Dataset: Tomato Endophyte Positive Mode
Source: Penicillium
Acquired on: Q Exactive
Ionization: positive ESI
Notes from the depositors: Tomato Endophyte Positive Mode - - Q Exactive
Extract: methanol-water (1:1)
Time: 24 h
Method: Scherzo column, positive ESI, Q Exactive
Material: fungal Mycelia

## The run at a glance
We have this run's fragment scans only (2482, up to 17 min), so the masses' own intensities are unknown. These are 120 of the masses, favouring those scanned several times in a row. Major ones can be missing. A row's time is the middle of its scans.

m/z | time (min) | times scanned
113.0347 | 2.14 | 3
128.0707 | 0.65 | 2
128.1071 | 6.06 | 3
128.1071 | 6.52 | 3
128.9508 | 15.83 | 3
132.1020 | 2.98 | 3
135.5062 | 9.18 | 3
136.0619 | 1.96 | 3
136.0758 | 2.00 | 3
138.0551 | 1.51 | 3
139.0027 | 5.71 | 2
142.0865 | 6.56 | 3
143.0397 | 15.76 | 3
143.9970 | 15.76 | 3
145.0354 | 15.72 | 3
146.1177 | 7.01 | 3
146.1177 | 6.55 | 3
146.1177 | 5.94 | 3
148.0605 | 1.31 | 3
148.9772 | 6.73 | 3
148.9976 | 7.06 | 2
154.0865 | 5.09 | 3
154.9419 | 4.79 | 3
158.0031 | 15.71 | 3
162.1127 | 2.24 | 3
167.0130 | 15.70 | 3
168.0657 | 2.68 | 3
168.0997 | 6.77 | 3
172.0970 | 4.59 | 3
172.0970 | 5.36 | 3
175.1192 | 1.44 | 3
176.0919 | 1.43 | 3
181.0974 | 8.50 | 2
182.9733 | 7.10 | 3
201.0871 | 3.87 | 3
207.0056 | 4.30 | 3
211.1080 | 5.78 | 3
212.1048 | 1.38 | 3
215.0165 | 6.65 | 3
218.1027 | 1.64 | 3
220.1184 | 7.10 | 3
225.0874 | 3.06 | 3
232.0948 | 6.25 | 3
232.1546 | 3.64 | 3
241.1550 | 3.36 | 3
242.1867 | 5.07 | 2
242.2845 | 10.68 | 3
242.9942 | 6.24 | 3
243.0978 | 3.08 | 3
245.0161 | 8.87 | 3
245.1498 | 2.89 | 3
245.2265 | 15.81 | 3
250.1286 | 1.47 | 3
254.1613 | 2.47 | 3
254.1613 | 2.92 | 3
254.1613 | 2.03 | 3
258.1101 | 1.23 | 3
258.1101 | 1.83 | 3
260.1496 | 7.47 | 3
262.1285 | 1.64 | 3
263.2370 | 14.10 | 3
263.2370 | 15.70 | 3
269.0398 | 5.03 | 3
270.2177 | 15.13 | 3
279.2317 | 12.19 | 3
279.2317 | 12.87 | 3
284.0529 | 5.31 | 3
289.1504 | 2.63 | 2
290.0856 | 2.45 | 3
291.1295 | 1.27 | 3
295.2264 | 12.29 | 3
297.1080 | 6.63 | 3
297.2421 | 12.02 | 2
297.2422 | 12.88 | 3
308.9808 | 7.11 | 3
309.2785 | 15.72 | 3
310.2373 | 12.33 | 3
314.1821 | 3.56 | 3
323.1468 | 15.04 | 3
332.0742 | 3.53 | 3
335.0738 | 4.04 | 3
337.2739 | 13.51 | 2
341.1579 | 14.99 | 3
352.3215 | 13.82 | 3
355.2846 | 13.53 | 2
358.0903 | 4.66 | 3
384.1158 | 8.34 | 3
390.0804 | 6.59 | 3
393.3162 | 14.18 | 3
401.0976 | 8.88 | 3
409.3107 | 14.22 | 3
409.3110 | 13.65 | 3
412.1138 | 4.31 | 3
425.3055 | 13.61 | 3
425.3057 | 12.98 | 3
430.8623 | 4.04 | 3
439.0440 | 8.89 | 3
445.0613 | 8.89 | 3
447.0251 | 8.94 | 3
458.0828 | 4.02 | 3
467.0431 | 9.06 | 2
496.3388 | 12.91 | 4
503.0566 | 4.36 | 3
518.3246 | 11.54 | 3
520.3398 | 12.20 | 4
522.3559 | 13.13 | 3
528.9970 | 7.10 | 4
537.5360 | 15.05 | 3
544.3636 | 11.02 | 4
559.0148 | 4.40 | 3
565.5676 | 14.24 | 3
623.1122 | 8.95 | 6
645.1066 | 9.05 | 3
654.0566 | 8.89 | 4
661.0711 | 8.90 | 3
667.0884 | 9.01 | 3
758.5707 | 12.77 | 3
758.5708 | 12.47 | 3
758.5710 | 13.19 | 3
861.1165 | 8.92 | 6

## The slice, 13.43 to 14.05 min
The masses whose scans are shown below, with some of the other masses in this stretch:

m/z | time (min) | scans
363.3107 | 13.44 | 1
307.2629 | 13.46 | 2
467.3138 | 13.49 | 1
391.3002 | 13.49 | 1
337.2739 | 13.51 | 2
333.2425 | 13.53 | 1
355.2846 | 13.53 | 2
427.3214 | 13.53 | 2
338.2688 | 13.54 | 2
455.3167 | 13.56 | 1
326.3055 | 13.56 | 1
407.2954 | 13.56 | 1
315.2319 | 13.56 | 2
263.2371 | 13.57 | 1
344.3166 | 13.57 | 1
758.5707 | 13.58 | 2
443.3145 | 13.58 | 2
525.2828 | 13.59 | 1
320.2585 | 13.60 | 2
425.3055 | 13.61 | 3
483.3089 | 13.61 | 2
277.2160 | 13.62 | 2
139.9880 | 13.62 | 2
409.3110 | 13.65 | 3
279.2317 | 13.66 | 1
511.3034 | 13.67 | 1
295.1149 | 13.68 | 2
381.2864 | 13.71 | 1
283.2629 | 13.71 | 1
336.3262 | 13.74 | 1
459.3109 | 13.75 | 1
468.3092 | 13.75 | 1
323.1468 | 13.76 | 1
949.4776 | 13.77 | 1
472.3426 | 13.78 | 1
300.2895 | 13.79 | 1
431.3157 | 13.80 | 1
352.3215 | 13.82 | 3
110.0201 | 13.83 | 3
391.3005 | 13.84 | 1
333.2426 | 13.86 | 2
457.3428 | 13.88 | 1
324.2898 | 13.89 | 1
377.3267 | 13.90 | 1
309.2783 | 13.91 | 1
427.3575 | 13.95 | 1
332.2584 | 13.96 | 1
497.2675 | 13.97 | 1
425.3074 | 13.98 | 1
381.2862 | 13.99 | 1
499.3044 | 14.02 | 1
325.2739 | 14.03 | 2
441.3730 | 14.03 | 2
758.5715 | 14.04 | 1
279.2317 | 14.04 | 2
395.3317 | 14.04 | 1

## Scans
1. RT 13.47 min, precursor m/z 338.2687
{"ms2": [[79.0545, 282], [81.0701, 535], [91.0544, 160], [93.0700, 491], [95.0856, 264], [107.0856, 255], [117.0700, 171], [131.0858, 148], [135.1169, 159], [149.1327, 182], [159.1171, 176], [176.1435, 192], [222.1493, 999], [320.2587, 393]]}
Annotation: C20H36NO3+; most likely C20H35NO3 as [M+H]+. No structure assigned.
Annotated peaks:
320.2587 = C20H34NO2+ (H2O lost)
222.1493 = C13H20NO2+
176.1435 = C12H18N+
159.1171 = C12H15+
149.1327 = C11H17+
135.1169 = C10H15+
131.0858 = C10H11+
117.0700 = C9H9+
107.0856 = C8H11+
95.0856 = C7H11+
93.0700 = C7H9+
91.0544 = C7H7+
81.0701 = C6H9+
79.0545 = C6H7+

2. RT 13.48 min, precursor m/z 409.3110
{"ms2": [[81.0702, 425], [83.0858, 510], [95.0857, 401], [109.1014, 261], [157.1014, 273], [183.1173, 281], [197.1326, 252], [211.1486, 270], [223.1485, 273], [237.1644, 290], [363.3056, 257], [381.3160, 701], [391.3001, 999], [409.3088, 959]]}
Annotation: Composition C28H41O2+; not identified further. Likely class: Steroids and steroid derivatives.
Annotated peaks:
409.3088 = precursor
391.3001 = C28H39O+ (H2O lost)
381.3160 = C27H41O+ (CO lost)
363.3056 = C27H39+ (CH2O2 lost)
237.1644 = C18H21+
223.1485 = C17H19+
211.1486 = C16H19+
197.1326 = C15H17+
183.1173 = C14H15+
157.1014 = C12H13+
109.1014 = C8H13+
95.0857 = C7H11+
83.0858 = C6H11+
81.0702 = C6H9+

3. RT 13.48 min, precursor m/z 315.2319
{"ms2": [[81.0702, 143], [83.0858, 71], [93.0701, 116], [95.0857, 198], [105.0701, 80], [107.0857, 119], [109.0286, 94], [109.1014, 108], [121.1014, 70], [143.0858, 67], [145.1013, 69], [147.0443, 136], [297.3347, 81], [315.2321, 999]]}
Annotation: Composition C21H31O2+; not identified further.
Annotated peaks:
315.2321 = precursor
147.0443 = C9H7O2+
145.1013 = C11H13+
143.0858 = C11H11+
121.1014 = C9H13+
109.1014 = C8H13+
109.0286 = C6H5O2+
107.0857 = C8H11+
105.0701 = C8H9+
95.0857 = C7H11+
93.0701 = C7H9+
83.0858 = C6H11+
81.0702 = C6H9+

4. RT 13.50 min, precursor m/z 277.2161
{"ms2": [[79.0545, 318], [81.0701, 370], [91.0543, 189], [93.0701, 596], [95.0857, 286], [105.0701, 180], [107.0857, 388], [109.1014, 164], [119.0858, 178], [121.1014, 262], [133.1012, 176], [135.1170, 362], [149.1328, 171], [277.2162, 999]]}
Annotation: Composition C18H29O2+; not identified further.
Annotated peaks:
277.2162 = precursor
149.1328 = C11H17+
135.1170 = C10H15+
133.1012 = C10H13+
121.1014 = C9H13+
119.0858 = C9H11+
109.1014 = C8H13+
107.0857 = C8H11+
105.0701 = C8H9+
95.0857 = C7H11+
93.0701 = C7H9+
91.0543 = C7H7+
81.0701 = C6H9+
79.0545 = C6H7+

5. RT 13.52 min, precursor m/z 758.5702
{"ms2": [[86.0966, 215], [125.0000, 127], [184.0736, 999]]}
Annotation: PC 34:2, C42H80NO8P, [M+H]+; phosphatidylcholine by its class-specific fragments. Only the total of carbons and double bonds is known.
Annotated peaks:
184.0736 = C5H15NO4P+
125.0000 = C2H6O4P+
86.0966 = C5H12N+

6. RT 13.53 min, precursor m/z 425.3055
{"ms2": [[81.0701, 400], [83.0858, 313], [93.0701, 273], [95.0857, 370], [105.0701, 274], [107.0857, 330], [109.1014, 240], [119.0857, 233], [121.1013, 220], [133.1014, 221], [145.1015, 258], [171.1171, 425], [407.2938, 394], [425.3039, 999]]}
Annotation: Composition C28H41O3+; not identified further.
Annotated peaks:
425.3039 = precursor
407.2938 = C28H39O2+ (H2O lost)
171.1171 = C13H15+
145.1015 = C11H13+
133.1014 = C10H13+
121.1013 = C9H13+
119.0857 = C9H11+
109.1014 = C8H13+
107.0857 = C8H11+
105.0701 = C8H9+
95.0857 = C7H11+
93.0701 = C7H9+
83.0858 = C6H11+
81.0701 = C6H9+

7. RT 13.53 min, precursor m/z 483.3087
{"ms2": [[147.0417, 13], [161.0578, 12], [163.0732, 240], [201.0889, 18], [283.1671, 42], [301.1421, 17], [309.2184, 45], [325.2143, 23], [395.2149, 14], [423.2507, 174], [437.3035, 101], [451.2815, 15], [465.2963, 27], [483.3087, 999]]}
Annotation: C28H44NaO5+; most likely C28H44O5 as [M+Na]+. No structure assigned.
Annotated peaks:
483.3087 = precursor
465.2963 = C28H42NaO4+ (H2O lost)
451.2815 = C27H40NaO4+ (CH4O lost)
437.3035 = C27H42NaO3+ (CH2O2 lost)
423.2507 = C25H36NaO4+ (C3H8O lost)
325.2143 = C20H30NaO2+
309.2184 = C20H30NaO+
301.1421 = C16H22NaO4+
283.1671 = C17H24NaO2+
201.0889 = C11H14NaO2+
163.0732 = C8H12NaO2+
161.0578 = C8H10NaO2+
147.0417 = C7H8NaO2+

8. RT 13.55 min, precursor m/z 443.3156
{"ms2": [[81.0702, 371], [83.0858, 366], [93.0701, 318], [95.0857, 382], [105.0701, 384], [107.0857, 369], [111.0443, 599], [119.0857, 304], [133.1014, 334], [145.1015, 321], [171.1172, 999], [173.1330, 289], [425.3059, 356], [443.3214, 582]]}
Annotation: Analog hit: Bufalin | CC12CCC(O)CC1CCC1C2CCC2(C)C(c3ccc(=O)oc3)CCC12O | [M+H]+ | delta +56.0626 | +C4H8. That gives C28H42O4 ([M+H]+). The formula is firmer than the structure.
Annotated peaks:
443.3214 = precursor
425.3059 = C28H41O3+ (H2O lost)
173.1330 = C13H17+
171.1172 = C13H15+
145.1015 = C11H13+
133.1014 = C10H13+
119.0857 = C9H11+
107.0857 = C8H11+
105.0701 = C8H9+
95.0857 = C7H11+
93.0701 = C7H9+
83.0858 = C6H11+
81.0702 = C6H9+

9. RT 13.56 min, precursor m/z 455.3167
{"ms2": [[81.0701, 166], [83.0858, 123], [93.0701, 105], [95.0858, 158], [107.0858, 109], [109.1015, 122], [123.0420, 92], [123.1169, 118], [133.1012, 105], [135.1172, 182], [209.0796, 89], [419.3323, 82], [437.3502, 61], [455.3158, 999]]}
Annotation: Composition C29H43O4+; not identified further.
Candidates for C29H42O4 [M+H]+, with the chance of each:
0.06 C=C(CCC(C)C1CCC2C3CC(=O)C4=CC(=O)CCC4(C)C3CCC12C)C(C)C(=O)OC (in silico)
0.03 C=C(CCC(C)C1CCC2C3=C(C(=O)C(O)C21C)C1(C)CCC(=O)C(C)C1CC3=O)C(C)C (in silico)
0.03 Antcin A, C=C(CCC(C)C1CCC2C3=C(C(=O)CC21C)C1(C)CCC(=O)C(C)C1CC3)C(C)C(=O)O
0.88 something else
Annotated peaks:
455.3158 = precursor
135.1172 = C10H15+
133.1012 = C10H13+
123.1169 = C9H15+
109.1015 = C8H13+
107.0858 = C8H11+
95.0858 = C7H11+
93.0701 = C7H9+
83.0858 = C6H11+
81.0701 = C6H9+

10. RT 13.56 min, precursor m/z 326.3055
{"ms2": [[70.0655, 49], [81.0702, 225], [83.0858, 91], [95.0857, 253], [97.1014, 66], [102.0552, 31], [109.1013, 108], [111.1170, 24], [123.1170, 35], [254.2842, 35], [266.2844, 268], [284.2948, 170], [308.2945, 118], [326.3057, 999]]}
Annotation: Composition C20H40NO2+; not identified further.
Annotated peaks:
326.3057 = precursor
308.2945 = C20H38NO+ (H2O lost)
284.2948 = C18H38NO+ (C2H2O lost)
266.2844 = C18H36N+ (C2H4O2 lost)
254.2842 = C17H36N+ (C3H4O2 lost)
123.1170 = C9H15+
111.1170 = C8H15+
109.1013 = C8H13+
102.0552 = C4H8NO2+
97.1014 = C7H13+
95.0857 = C7H11+
83.0858 = C6H11+
81.0702 = C6H9+
70.0655 = C4H8N+

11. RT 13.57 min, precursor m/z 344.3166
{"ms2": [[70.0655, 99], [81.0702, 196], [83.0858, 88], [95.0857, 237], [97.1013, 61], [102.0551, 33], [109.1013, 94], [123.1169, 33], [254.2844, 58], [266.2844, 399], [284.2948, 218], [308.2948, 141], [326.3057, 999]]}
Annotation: Probably Cer 20:0;O2, C20H41NO3, as [M+H]+.
Annotated peaks:
326.3057 = C20H40NO2+ (H2O lost)
308.2948 = C20H38NO+ (2 H2O lost)
284.2948 = C18H38NO+ (C2H4O2 lost)
266.2844 = C18H36N+ (C2H6O3 lost)
254.2844 = C17H36N+ (C3H6O3 lost)
109.1013 = C8H13+
97.1013 = C7H13+
95.0857 = C7H11+
83.0858 = C6H11+
81.0702 = C6H9+
70.0655 = C4H8N+

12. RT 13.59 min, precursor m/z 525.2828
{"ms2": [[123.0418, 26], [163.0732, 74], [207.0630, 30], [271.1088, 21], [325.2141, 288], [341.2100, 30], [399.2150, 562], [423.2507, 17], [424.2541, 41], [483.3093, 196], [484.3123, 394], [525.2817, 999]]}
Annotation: Best ion formula, uncertain: C29H42NaO7+.
Annotated peaks:
525.2817 = precursor
399.2150 = C22H32NaO5+
341.2100 = C20H30NaO3+
325.2141 = C20H30NaO2+
207.0630 = C9H12NaO4+
163.0732 = C8H12NaO2+
123.0418 = C5H8NaO2+

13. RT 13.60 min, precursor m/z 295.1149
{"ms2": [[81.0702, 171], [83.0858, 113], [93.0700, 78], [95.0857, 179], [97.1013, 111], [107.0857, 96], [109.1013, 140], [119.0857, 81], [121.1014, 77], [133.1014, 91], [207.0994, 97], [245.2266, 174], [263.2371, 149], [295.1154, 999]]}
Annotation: Best ion formula, uncertain: C13H20NaO6+. A better scan would help confirm this.
Annotated peaks:
295.1154 = precursor
207.0994 = C10H16NaO3+ (C3H4O3 lost)
133.1014 = C10H13+
121.1014 = C9H13+
119.0857 = C9H11+
109.1013 = C8H13+
107.0857 = C8H11+
97.1013 = C7H13+
95.0857 = C7H11+
93.0700 = C7H9+
83.0858 = C6H11+
81.0702 = C6H9+

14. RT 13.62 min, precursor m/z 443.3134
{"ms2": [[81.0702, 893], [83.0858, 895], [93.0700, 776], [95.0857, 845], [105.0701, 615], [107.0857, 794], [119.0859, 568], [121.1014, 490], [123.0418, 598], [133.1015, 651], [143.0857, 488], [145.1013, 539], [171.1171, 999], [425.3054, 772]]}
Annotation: By mass alone: 171.1171 C13H15+, 145.1013 C11H13+, 143.0857 C11H11+, 133.1015 C10H13+, 121.1014 C9H13+, 119.0859 C9H11+, 107.0857 C8H11+, 105.0701 C8H9+, 95.0857 C7H11+, 93.0700 C7H9+, 83.0858 C6H11+, 81.0702 C6H9+. Formula candidates: C26H44NaO4+, score 0.45; C23H43N2O6+, score 0.16. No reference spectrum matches.

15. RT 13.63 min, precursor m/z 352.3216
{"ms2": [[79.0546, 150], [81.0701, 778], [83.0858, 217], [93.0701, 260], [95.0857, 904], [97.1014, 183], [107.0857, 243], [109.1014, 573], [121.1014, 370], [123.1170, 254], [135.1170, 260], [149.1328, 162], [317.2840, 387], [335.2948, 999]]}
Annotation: Tentatively the lipid FA 22:3 (C22H38O2, [M+NH4]+).
Annotated peaks:
335.2948 = C22H39O2+ (NH3 lost)
317.2840 = C22H37O+ (H2O + NH3 lost)
149.1328 = C11H17+
135.1170 = C10H15+
123.1170 = C9H15+
121.1014 = C9H13+
109.1014 = C8H13+
107.0857 = C8H11+
97.1014 = C7H13+
95.0857 = C7H11+
93.0701 = C7H9+
83.0858 = C6H11+
81.0701 = C6H9+
79.0546 = C6H7+

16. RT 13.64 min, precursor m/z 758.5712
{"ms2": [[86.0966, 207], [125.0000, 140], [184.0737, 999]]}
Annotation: PC 34:2, C42H80NO8P, [M+H]+; phosphatidylcholine by its class-specific fragments. Only the total of carbons and double bonds is known.
Annotated peaks:
184.0737 = C5H15NO4P+
125.0000 = C2H6O4P+
86.0966 = C5H12N+

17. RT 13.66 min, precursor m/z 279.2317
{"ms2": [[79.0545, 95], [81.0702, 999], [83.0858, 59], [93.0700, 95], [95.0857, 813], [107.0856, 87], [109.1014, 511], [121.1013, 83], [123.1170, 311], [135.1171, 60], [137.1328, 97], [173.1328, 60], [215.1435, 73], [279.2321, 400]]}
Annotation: Tentative: FA 18:3 (C18H30O2, [M+H]+). Belongs to fatty acid.
Annotated peaks:
279.2321 = precursor
137.1328 = C10H17+
135.1171 = C10H15+
123.1170 = C9H15+
121.1013 = C9H13+
109.1014 = C8H13+
107.0856 = C8H11+
95.0857 = C7H11+
93.0700 = C7H9+
83.0858 = C6H11+
81.0702 = C6H9+
79.0545 = C6H7+

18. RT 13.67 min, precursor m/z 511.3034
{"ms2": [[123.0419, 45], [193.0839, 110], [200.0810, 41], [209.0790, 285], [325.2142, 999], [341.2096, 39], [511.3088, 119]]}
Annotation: Formula candidates: C29H44NaO6+, score 0.19. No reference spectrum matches.

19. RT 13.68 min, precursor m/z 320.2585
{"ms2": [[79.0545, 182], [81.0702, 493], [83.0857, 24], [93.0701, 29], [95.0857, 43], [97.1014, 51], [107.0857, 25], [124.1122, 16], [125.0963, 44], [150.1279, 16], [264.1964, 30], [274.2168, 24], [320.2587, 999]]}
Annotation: This mass peaks at the same time as that of scan 1, and together they fit one molecule, C20H35NO3, as [M+H]+ there and [M+H-H2O]+ here. So this ion is probably C20H34NO2+.
Annotated peaks:
320.2587 = precursor
274.2168 = C18H28NO+ (C2H6O lost)
264.1964 = C16H26NO2+ (C4H8 lost)
125.0963 = C8H13O+
107.0857 = C8H11+
97.1014 = C7H13+
95.0857 = C7H11+
93.0701 = C7H9+
83.0857 = C6H11+
81.0702 = C6H9+
79.0545 = C6H7+

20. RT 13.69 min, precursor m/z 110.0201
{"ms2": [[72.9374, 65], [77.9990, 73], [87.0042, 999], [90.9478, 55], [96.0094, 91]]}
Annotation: Reads as inorganic or metal-containing ion.

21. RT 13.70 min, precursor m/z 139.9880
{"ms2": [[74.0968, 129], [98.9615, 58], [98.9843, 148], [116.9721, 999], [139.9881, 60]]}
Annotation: Reads as inorganic or metal-containing ion.

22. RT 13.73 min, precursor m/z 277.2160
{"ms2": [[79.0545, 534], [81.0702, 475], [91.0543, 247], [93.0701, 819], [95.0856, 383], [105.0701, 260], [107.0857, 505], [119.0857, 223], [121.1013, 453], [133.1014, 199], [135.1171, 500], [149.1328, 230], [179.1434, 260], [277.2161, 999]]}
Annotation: Composition C18H29O2+; not identified further.
Annotated peaks:
277.2161 = precursor
179.1434 = C12H19O+ (C6H10O lost)
149.1328 = C11H17+
135.1171 = C10H15+
133.1014 = C10H13+
121.1013 = C9H13+
119.0857 = C9H11+
107.0857 = C8H11+
105.0701 = C8H9+
95.0856 = C7H11+
93.0701 = C7H9+
91.0543 = C7H7+
81.0702 = C6H9+
79.0545 = C6H7+

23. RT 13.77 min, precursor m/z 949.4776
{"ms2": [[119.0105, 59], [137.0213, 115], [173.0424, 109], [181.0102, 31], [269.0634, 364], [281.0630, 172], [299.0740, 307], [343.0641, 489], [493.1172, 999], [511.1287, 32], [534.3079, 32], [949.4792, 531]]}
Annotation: [M+Na]+ of C47H74O18; a weak lead is CC1(C)CCC2(C(=O)O)CCC3(C)C(=CCC4C5(C)CCC(OC6OC(C(=O)O)C(O)C(OC7OCC(O)C(O)C7O)C6OC6OC(CO)C(O)C(O)C6O)C(C)(C)C5CCC43C)C2C1 or something close to it.
Candidates for C47H74O18 [M+Na]+, with the chance of each:
0.43 CC1(C)CCC2(C(=O)O)CCC3(C)C(=CCC4C5(C)CCC(OC6OC(C(=O)O)C(O)C(OC7OCC(O)C(O)C7O)C6OC6OC(CO)C(O)C(O)C6O)C(C)(C)C5CCC43C)C2C1
0.06 Durupcoside B, CC1(C)CCC2(C(=O)O)CCC3(C)C(=CCC4C5(C)CCC(OC6OC(C(=O)O)C(O)C(OC7OC(CO)C(O)C(O)C7O)C6OC6OCC(O)C(O)C6O)C(C)(C)C5CCC43C)C2C1
0.06 Durupcoside A, CC1(C)CCC2(C(=O)O)CCC3(C)C(=CCC4C5(C)CCC(OC6OC(C(=O)O)C(OC7OC(CO)C(O)C7O)C(O)C6OC6OC(CO)C(O)C(O)C6O)C(C)(C)C5CCC43C)C2C1
0.05 CC1(C)CCC2(C(=O)O)CCC3(C)C(=CCC4C5(C)CCC(OC6OC(C(=O)O)C(OC7OC(CO)C(O)C7O)C(OC7OC(CO)C(O)C(O)C7O)C6O)C(C)(C)C5CCC43C)C2C1
0.05 CC1(C)CCC2(C(=O)O)CCC3(C)C(=CCC4C5(C)CCC(OC6OC(C(=O)O)C(OC7OCC(O)C(O)C7O)C(O)C6OC6OC(CO)C(O)C(O)C6O)C(C)(C)C5CCC43C)C2C1
0.35 something else
Annotated peaks:
949.4792 = precursor
493.1172 = C17H26NaO15+
343.0641 = C12H16NaO10+
299.0740 = C11H16NaO8+
281.0630 = C11H14NaO7+
269.0634 = C10H14NaO7+
173.0424 = C5H10NaO5+
137.0213 = C5H6NaO3+
119.0105 = C5H4NaO2+

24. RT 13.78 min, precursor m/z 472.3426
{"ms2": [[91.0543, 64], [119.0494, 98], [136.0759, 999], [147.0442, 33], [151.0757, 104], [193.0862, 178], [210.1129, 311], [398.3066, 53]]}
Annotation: Level 3: related to FA 18:2 amide of tyrosine, with +C2H4 (+28.0313 Da). Likely C29H45NO4, observed as [M+H]+. Reads as C2H4 more (chain two carbons longer, or two methyls). Treat the relationship as a lead only.
Annotated peaks:
210.1129 = C11H16NO3+
193.0862 = C11H13O3+
151.0757 = C9H11O2+
147.0442 = C9H7O2+
136.0759 = C8H10NO+
119.0494 = C8H7O+
91.0543 = C7H7+

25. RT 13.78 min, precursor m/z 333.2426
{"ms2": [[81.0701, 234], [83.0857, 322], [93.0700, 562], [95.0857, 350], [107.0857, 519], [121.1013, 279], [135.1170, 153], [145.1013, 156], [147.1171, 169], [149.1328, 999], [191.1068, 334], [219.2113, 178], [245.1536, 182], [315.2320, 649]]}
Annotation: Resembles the [M+H-H2O]+ spectrum of FA 18:3;O (m/z 277.2162); the precursor differs by +C3H4O. That gives C21H33O3+. The scaffold is a hypothesis.
Annotated peaks:
315.2320 = C21H31O2+ (H2O lost)
149.1328 = C11H17+
147.1171 = C11H15+
145.1013 = C11H13+
135.1170 = C10H15+
121.1013 = C9H13+
107.0857 = C8H11+
95.0857 = C7H11+
93.0700 = C7H9+
83.0857 = C6H11+
81.0701 = C6H9+

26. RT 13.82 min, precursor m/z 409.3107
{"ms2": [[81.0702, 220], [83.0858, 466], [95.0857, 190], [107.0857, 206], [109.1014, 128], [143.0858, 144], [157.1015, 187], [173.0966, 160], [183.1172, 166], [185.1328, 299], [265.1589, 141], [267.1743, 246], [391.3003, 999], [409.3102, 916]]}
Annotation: Composition C28H41O2+; not identified further. Likely class: Steroids and steroid derivatives.
Annotated peaks:
409.3102 = precursor
391.3003 = C28H39O+ (H2O lost)
267.1743 = C19H23O+
265.1589 = C19H21O+
185.1328 = C14H17+
183.1172 = C14H15+
173.0966 = C12H13O+
157.1015 = C12H13+
143.0858 = C11H11+
109.1014 = C8H13+
107.0857 = C8H11+
95.0857 = C7H11+
83.0858 = C6H11+
81.0702 = C6H9+

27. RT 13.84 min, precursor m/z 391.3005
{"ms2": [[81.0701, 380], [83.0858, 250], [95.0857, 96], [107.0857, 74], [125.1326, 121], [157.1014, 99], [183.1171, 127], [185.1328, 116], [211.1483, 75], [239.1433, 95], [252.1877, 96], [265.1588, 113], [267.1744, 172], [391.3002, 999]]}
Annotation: Best ion formula, uncertain: C28H39O+.
Annotated peaks:
391.3002 = precursor
267.1744 = C19H23O+
265.1588 = C19H21O+
252.1877 = C19H24+•
239.1433 = C17H19O+
211.1483 = C16H19+
185.1328 = C14H17+
183.1171 = C14H15+
157.1014 = C12H13+
125.1326 = C9H17+
107.0857 = C8H11+
95.0857 = C7H11+
83.0858 = C6H11+
81.0701 = C6H9+

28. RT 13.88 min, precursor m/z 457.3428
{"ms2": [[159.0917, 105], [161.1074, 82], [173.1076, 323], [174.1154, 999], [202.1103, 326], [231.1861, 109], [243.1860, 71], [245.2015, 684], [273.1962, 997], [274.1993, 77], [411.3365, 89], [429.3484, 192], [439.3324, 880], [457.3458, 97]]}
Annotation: C28H45N2O3+; most likely C28H44N2O3 as [M+H]+. No structure assigned.
Annotated peaks:
457.3458 = precursor
439.3324 = C28H43N2O2+ (H2O lost)
429.3484 = C27H45N2O2+ (CO lost)
411.3365 = C27H43N2O+ (CH2O2 lost)
273.1962 = C17H25N2O+
245.2015 = C16H25N2+
243.1860 = C16H23N2+
231.1861 = C15H23N2+
202.1103 = C12H14N2O+•
174.1154 = C11H14N2+•
173.1076 = C11H13N2+
161.1074 = C10H13N2+
159.0917 = C10H11N2+

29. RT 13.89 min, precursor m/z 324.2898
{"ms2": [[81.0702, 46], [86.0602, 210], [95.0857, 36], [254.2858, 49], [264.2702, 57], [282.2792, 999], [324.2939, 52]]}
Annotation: Composition C20H38NO2+; not identified further.
Annotated peaks:
324.2939 = precursor
282.2792 = C18H36NO+ (C2H2O lost)
264.2702 = C18H34N+ (C2H4O2 lost)
254.2858 = C17H36N+ (C3H2O2 lost)
86.0602 = C4H8NO+
81.0702 = C6H9+

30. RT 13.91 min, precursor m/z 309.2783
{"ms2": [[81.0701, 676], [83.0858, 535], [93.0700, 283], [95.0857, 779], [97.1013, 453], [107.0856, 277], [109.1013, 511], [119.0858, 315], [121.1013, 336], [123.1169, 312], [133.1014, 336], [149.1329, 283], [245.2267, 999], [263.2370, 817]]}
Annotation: [M+H]+ of FA 18:2 ethyl ester, C20H36O2; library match, given at the level the spectrum supports.
Annotated peaks:
263.2370 = C18H31O+ (C2H6O lost)
245.2267 = C18H29+
149.1329 = C11H17+
133.1014 = C10H13+
123.1169 = C9H15+
121.1013 = C9H13+
119.0858 = C9H11+
109.1013 = C8H13+
107.0856 = C8H11+
97.1013 = C7H13+
95.0857 = C7H11+
93.0700 = C7H9+
83.0858 = C6H11+
81.0701 = C6H9+

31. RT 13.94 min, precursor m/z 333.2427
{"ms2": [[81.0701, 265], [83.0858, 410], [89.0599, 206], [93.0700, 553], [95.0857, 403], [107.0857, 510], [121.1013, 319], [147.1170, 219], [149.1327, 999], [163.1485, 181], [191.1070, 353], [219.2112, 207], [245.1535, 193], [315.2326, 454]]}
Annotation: Composition C21H33O3+; not identified further.
Candidates for C21H32O3 [M+H]+, with the chance of each:
0.32 Demethylincisterol A3, CC(C)C(C)C=CC(C)C1CCC2C3=CC(=O)OC3(O)CCC21C
0.05 Fusariumin C, CCC(C)C(C)C=CC(C)C1CCC2=C(C(=O)O)C(=O)CCC21C
0.63 something else
Annotated peaks:
315.2326 = C21H31O2+ (H2O lost)
245.1535 = C16H21O2+ (C5H12O lost)
219.2112 = C16H27+
191.1070 = C12H15O2+
163.1485 = C12H19+
149.1327 = C11H17+
147.1170 = C11H15+
121.1013 = C9H13+
107.0857 = C8H11+
95.0857 = C7H11+
93.0700 = C7H9+
83.0858 = C6H11+
81.0701 = C6H9+

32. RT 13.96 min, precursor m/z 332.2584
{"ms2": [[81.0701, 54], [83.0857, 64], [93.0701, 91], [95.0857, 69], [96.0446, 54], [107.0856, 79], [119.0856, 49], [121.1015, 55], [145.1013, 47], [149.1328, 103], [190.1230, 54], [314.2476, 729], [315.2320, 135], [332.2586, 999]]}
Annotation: C21H34NO2+; most likely C21H33NO2 as [M+H]+. No structure assigned.
Candidates for C21H33NO2 [M+H]+, with the chance of each:
0.15 CC(C)C(C)C=CC(C)C1CCC2C3=CC(=O)NC3(O)CCC21C (in silico)
0.85 something else
Annotated peaks:
332.2586 = precursor
315.2320 = C21H31O2+ (NH3 lost)
314.2476 = C21H32NO+ (H2O lost)
190.1230 = C12H16NO+
149.1328 = C11H17+
145.1013 = C11H13+
121.1015 = C9H13+
119.0856 = C9H11+
107.0856 = C8H11+
96.0446 = C5H6NO+
95.0857 = C7H11+
93.0701 = C7H9+
83.0857 = C6H11+
81.0701 = C6H9+

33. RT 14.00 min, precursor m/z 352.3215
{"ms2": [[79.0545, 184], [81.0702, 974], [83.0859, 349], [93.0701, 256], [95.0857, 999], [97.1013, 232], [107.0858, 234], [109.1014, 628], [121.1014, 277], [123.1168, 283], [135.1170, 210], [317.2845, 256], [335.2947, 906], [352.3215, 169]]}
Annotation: Tentatively the lipid FA 22:3 (C22H38O2, [M+NH4]+).
Annotated peaks:
352.3215 = precursor
335.2947 = C22H39O2+ (NH3 lost)
317.2845 = C22H37O+ (H2O + NH3 lost)
135.1170 = C10H15+
123.1168 = C9H15+
121.1014 = C9H13+
109.1014 = C8H13+
107.0858 = C8H11+
97.1013 = C7H13+
95.0857 = C7H11+
93.0701 = C7H9+
83.0859 = C6H11+
81.0702 = C6H9+
79.0545 = C6H7+

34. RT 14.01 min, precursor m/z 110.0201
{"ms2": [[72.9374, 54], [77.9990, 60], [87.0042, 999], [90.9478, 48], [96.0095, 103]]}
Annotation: Reads as inorganic or metal-containing ion.

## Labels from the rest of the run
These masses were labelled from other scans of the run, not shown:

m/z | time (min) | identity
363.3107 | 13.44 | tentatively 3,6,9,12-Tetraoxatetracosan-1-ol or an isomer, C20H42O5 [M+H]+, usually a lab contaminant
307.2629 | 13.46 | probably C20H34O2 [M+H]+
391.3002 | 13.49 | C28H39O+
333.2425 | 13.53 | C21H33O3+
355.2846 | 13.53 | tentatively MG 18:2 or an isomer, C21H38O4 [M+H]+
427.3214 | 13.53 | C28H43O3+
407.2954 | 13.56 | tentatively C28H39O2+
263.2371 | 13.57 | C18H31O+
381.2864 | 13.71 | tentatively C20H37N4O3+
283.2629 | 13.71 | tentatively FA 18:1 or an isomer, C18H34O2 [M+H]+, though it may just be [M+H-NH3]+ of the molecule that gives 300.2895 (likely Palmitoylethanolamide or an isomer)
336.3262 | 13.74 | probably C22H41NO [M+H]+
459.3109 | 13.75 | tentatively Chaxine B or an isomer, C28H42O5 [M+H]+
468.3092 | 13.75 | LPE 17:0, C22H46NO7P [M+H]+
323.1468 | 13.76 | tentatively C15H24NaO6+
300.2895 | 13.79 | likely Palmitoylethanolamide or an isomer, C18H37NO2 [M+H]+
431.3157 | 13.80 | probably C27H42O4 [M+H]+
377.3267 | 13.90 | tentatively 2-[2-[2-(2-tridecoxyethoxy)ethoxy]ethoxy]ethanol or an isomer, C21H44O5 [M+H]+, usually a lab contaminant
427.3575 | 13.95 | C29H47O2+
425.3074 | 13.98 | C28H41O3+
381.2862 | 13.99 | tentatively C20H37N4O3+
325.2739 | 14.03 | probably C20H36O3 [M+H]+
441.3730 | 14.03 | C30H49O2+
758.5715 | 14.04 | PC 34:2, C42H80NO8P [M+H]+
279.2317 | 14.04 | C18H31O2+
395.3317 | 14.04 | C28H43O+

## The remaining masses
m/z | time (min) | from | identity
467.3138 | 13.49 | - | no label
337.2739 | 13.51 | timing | probably [M+H-H2O]+ of the molecule that gives 355.2846 (tentatively MG 18:2 or an isomer)
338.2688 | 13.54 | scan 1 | probably C20H35NO3 [M+H]+
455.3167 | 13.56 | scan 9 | C29H43O4+
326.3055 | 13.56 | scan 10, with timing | probably [M+H-H2O]+ of the molecule that gives 344.3166 (likely Cer 20:0;O2)
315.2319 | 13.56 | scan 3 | C21H31O2+
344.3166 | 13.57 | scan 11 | likely Cer 20:0;O2, C20H41NO3 [M+H]+
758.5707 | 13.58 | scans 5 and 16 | PC 34:2, C42H80NO8P [M+H]+
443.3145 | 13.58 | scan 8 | probably C28H42O4 [M+H]+
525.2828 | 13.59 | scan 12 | tentatively C29H42NaO7+
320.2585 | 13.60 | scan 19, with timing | probably [M+H-H2O]+ of the molecule that gives 338.2688 (C20H35NO3)
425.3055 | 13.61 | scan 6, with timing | probably [M+H-H2O]+ of the molecule that gives 443.3145 (C28H42O4)
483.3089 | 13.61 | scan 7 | probably C28H44O5 [M+Na]+
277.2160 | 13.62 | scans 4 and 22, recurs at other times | C18H29O2+ (perhaps background, or a peak's tail)
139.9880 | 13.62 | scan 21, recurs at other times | probably an inorganic or metal-containing ion (perhaps background, or a peak's tail)
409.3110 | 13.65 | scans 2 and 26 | C28H41O2+
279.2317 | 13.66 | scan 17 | tentatively FA 18:3 or an isomer, C18H30O2 [M+H]+
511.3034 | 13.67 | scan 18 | no label
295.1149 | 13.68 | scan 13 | tentatively C13H20NaO6+
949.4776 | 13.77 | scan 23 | tentatively CC1(C)CCC2(C(=O)O)CCC3(C)C(=CCC4C5(C)CCC(OC6OC(C(=O)O)C(O)C(OC7OCC(O)C(O)C7O)C6OC6OC(CO)C(O)C(O)C6O)C(C)(C)C5CCC43C)C2C1 or an isomer, C47H74O18 [M+Na]+
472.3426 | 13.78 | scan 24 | probably C29H45NO4 [M+H]+
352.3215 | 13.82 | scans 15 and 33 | tentatively FA 22:3, C22H38O2 [M+NH4]+
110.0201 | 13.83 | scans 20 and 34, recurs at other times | probably an inorganic or metal-containing ion (perhaps background, or a peak's tail)
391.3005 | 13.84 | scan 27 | tentatively C28H39O+
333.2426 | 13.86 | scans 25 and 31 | C21H33O3+
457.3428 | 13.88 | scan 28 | probably C28H44N2O3 [M+H]+
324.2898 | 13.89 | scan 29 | C20H38NO2+
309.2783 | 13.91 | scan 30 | putatively FA 18:2 ethyl ester, C20H36O2 [M+H]+
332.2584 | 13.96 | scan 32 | probably C21H33NO2 [M+H]+
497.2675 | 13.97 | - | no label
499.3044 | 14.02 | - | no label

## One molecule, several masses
- At 13.53 min, 2 masses probably come from one molecule, tentatively MG 18:2 or an isomer (C21H38O4): 355.2846 [M+H]+ and 337.2739 [M+H-H2O]+.
- At 13.54 min, 2 masses probably come from one molecule, C20H35NO3: 338.2688 [M+H]+ and 320.2585 [M+H-H2O]+.
- At 13.57 min, 2 masses probably come from one molecule, likely Cer 20:0;O2 (C20H41NO3): 344.3166 [M+H]+ and 326.3055 [M+H-H2O]+.
- At 13.58 min, 2 masses probably come from one molecule, C28H42O4: 443.3145 [M+H]+ and 425.3055 [M+H-H2O]+.